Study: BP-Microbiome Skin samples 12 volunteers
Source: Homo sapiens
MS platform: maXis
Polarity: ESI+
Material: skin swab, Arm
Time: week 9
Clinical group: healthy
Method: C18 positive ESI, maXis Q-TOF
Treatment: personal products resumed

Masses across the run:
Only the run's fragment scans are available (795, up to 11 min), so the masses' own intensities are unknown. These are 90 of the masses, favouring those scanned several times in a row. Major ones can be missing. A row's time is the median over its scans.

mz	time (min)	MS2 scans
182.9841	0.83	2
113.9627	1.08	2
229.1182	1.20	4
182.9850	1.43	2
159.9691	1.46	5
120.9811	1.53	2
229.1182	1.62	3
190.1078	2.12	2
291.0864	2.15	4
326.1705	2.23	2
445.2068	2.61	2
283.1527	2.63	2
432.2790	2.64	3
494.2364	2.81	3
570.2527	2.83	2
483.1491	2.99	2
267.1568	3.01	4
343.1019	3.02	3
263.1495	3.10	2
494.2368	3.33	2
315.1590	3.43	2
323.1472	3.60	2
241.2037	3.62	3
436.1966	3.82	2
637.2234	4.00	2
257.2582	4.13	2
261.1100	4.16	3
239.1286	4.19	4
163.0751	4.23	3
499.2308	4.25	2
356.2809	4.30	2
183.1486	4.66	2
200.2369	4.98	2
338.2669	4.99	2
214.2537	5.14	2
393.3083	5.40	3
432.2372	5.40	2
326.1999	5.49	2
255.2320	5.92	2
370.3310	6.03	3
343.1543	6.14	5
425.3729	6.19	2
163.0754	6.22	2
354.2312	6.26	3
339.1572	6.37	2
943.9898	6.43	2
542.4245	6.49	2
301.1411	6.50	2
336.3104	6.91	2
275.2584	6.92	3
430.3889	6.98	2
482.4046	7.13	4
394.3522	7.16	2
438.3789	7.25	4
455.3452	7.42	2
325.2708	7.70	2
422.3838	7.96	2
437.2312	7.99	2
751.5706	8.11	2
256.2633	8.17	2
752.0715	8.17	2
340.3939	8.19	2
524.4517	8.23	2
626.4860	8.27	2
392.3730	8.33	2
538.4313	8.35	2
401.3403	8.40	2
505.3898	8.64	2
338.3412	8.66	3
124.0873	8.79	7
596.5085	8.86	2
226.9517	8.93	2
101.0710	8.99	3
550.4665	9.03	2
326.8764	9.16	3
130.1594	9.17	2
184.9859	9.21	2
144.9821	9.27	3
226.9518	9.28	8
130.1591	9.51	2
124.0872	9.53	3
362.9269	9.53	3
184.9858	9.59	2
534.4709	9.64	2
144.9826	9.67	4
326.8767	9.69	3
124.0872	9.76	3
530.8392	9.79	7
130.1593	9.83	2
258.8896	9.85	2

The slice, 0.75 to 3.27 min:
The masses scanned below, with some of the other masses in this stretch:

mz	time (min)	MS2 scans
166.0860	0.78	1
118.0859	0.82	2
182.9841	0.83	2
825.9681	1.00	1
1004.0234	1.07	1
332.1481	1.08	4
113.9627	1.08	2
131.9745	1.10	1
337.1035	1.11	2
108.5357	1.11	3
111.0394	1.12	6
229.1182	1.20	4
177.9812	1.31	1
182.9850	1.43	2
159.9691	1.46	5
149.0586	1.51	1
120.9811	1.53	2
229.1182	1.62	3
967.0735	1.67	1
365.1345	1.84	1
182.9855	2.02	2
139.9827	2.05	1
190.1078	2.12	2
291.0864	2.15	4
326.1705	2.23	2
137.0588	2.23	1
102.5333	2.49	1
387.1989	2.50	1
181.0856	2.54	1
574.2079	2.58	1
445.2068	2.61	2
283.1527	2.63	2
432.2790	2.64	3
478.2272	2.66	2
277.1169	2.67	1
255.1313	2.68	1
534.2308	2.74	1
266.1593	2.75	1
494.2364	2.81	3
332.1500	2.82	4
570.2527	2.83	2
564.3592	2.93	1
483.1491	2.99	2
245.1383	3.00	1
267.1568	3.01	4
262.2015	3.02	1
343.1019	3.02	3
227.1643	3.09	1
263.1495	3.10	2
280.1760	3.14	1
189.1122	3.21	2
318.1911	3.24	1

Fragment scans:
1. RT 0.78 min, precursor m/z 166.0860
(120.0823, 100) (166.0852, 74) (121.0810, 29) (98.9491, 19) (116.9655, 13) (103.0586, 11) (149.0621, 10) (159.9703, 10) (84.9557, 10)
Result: Best ion formula, uncertain: C9H12NO2+. A better scan would help confirm this.

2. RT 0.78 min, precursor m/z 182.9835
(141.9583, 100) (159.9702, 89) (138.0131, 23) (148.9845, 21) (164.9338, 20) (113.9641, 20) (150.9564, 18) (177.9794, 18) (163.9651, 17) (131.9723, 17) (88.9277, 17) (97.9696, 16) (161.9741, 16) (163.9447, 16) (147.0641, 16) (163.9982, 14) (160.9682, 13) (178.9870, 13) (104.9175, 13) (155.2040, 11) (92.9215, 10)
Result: Likely inorganic or metal-containing ion. A better scan would help confirm this.

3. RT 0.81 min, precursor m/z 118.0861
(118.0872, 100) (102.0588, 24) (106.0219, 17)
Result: Best ion formula, uncertain: C5H12NO2+. A better scan would help confirm this.

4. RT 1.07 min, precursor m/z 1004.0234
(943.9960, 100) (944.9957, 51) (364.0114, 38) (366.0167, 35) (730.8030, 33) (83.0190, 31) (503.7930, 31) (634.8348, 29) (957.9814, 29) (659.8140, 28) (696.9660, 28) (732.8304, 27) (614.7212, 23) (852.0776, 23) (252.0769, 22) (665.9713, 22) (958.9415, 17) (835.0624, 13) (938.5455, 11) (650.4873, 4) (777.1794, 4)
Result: Losses from the precursor: C2H6O to 957.9814, C2H4O2 to 943.9960.

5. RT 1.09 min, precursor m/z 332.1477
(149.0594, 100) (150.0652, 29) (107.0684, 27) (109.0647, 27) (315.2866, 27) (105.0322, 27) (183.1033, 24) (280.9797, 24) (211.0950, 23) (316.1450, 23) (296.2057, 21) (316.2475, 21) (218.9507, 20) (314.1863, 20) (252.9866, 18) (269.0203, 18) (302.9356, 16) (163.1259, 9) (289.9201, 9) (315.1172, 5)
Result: Best ion formula, uncertain: C18H22NO5+. A better scan would help confirm this. Much of the strong signal is not assigned to this ion.

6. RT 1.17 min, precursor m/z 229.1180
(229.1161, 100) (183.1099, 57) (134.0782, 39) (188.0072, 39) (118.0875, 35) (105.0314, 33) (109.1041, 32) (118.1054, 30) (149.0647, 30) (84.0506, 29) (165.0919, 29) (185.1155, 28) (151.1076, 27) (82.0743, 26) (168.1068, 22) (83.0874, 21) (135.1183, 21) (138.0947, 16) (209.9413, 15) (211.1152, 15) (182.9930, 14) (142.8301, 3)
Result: Composition C10H17N2O4+; not identified further. A better scan would help confirm this.

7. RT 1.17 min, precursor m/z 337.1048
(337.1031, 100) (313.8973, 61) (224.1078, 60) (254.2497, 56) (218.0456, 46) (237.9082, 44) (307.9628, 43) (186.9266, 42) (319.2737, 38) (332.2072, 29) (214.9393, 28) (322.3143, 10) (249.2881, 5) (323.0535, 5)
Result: Best ion formula, uncertain: C18H18NaO5+. This ion alone may not settle the call. Much of the strong signal is not assigned to this ion.

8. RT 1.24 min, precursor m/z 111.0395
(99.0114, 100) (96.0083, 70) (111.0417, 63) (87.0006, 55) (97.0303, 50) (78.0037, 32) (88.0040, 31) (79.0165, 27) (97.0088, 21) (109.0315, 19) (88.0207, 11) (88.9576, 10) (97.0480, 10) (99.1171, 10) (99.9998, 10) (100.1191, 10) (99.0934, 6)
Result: Not annotated.

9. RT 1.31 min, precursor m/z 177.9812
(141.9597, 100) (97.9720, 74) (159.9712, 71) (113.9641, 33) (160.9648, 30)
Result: Best ion formula, uncertain: C4H4NO5S+. This ion alone may not settle the call.
Assigned peaks:
  m/z 113.9641 C3NO2S+ (loss of CH2O2 + H2O)
  m/z 141.9597 C4NO3S+ (loss of 2 H2O)
  m/z 159.9712 C4H2NO4S+ (loss of H2O)

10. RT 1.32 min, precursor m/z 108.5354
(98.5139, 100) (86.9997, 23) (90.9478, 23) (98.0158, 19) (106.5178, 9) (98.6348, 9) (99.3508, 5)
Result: Likely inorganic or metal-containing ion. A better scan would help confirm this.

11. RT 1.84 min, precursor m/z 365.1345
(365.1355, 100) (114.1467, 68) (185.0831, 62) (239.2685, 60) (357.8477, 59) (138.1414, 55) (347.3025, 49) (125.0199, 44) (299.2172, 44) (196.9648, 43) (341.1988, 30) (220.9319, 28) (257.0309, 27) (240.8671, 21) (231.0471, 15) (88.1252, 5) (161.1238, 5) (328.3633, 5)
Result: Best ion formula, uncertain: C20H22NaO5+. This ion alone may not settle the call. Much of the strong signal is not assigned to this ion.

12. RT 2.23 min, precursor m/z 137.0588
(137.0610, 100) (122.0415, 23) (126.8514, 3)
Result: Composition C8H9O2+; not identified further. A better scan would help confirm this.

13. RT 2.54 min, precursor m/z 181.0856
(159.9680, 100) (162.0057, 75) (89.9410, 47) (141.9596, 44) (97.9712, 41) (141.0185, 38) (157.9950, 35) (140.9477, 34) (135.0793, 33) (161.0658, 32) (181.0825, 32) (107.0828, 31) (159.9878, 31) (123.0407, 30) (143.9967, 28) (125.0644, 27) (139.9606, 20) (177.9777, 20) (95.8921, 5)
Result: Best ion formula, uncertain: C10H13O3+. The call may need more than this one scan. Much of the strong signal is not assigned to this ion.

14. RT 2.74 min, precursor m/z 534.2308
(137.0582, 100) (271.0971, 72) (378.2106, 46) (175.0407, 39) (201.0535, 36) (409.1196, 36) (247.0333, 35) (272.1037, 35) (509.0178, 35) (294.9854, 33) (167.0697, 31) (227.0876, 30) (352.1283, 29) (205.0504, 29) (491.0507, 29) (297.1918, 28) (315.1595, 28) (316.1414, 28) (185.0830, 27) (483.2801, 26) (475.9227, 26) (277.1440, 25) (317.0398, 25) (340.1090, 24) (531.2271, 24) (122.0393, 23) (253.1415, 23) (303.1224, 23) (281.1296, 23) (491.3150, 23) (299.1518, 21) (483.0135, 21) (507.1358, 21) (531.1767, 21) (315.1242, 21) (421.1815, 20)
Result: Best ion formula, uncertain: C27H36NO10+. The call may need more than this one scan.
Assigned peaks:
  m/z 137.0582 C8H9O2+
  m/z 167.0697 C9H11O3+
  m/z 201.0535 C12H9O3+
  m/z 205.0504 C11H9O4+
  m/z 253.1415 C14H21O4+
  m/z 271.0971 C16H15O4+
  m/z 277.1440 C16H21O4+
  m/z 281.1296 C22H17+
  m/z 297.1918 C13H29O7+
  m/z 303.1224 C17H19O5+
  m/z 315.1242 C18H19O5+
  m/z 315.1595 C19H23O4+
  m/z 316.1414 C14H22NO7+
  m/z 421.1815 C22H29O8+

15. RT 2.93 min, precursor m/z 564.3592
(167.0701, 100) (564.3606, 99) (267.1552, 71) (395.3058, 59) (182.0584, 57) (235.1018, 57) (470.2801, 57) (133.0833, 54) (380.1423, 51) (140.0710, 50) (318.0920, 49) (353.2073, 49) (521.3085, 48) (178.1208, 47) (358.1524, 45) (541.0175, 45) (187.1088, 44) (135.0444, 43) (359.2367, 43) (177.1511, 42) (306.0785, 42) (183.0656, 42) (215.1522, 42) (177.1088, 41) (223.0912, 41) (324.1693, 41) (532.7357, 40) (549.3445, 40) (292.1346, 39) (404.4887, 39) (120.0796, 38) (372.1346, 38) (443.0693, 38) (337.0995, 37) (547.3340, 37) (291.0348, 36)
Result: Best ion formula, uncertain: C24H54NO13+. A better scan would help confirm this.

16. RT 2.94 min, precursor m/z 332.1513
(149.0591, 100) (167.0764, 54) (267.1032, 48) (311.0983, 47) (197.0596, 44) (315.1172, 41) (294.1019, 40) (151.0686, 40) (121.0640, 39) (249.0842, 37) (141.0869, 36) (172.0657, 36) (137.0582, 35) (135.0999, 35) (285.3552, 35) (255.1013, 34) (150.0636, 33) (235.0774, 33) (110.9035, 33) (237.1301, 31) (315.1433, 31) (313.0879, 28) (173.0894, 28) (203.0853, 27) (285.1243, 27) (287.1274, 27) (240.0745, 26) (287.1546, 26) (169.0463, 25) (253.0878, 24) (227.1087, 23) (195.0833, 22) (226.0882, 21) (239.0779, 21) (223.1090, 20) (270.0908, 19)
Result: Best ion formula, uncertain: C18H22NO5+. A better scan would help confirm this. Much of the strong signal is not assigned to this ion.

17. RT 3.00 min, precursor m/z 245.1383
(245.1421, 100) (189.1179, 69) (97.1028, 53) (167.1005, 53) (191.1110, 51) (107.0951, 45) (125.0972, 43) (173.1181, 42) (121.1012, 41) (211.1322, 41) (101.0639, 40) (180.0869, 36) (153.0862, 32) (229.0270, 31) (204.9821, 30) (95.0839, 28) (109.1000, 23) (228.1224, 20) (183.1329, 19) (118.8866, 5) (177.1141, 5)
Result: Small ions: 125.0972 C8H13O+, 121.1012 C9H13+.

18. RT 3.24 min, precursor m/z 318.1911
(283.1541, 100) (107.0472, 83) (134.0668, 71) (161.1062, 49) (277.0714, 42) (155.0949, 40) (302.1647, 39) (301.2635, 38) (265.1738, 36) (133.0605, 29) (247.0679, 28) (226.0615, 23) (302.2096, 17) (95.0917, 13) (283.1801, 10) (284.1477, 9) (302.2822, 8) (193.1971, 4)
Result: Best ion formula, uncertain: C15H28NO6+. This ion alone may not settle the call. Much of the strong signal is not assigned to this ion.

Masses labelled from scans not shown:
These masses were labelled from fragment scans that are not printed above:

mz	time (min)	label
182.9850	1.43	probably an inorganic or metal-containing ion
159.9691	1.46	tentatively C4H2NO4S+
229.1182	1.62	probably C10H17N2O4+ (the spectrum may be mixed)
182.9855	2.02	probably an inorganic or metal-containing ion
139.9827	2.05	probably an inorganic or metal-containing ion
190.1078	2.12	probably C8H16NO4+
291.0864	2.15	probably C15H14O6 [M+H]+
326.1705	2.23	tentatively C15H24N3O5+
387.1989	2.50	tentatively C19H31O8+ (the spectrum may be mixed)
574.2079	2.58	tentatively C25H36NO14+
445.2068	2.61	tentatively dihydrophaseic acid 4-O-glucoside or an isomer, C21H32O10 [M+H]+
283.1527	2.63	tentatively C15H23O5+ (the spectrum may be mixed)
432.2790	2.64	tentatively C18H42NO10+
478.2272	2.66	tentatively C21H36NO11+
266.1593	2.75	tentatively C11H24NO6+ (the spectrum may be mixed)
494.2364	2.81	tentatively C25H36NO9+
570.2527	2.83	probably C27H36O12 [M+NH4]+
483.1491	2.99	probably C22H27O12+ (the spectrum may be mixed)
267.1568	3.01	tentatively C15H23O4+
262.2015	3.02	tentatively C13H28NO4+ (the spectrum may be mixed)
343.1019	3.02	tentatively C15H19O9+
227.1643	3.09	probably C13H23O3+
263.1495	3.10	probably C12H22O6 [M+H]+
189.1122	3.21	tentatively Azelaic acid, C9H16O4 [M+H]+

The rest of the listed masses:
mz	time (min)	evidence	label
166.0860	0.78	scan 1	tentatively C9H12NO2+
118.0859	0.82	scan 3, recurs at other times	tentatively C5H12NO2+ (perhaps background, or a peak's tail)
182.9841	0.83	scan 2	probably an inorganic or metal-containing ion
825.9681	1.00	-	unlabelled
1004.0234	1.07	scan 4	unlabelled
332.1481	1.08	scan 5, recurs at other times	tentatively C18H22NO5+ (the spectrum may be mixed) (perhaps background, or a peak's tail)
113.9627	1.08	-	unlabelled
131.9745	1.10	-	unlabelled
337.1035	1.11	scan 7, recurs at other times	tentatively C18H18NaO5+ (the spectrum may be mixed) (perhaps background, or a peak's tail)
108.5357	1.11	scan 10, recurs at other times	probably an inorganic or metal-containing ion (perhaps background, or a peak's tail)
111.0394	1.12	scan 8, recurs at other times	unlabelled (perhaps background, or a peak's tail)
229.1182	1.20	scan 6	probably C10H17N2O4+
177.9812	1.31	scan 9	tentatively C4H4NO5S+
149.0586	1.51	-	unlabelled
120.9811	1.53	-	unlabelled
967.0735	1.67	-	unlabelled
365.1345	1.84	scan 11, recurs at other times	tentatively C20H22NaO5+ (the spectrum may be mixed) (perhaps background, or a peak's tail)
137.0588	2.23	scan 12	probably C8H9O2+
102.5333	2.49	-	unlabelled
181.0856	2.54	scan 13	tentatively C10H13O3+ (the spectrum may be mixed)
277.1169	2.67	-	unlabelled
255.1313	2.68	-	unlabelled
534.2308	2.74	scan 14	tentatively C27H36NO10+
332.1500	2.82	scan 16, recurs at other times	tentatively C18H22NO5+ (the spectrum may be mixed) (perhaps background, or a peak's tail)
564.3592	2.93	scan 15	tentatively C24H54NO13+
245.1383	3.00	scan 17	unlabelled
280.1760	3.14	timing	probably [M+NH4]+ of the molecule that gives 263.1495 (C12H22O6)
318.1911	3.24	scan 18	tentatively C15H28NO6+ (the spectrum may be mixed)

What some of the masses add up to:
- At 3.10 min, 2 masses probably come from one molecule, C12H22O6: 263.1495 [M+H]+ and 280.1760 [M+NH4]+.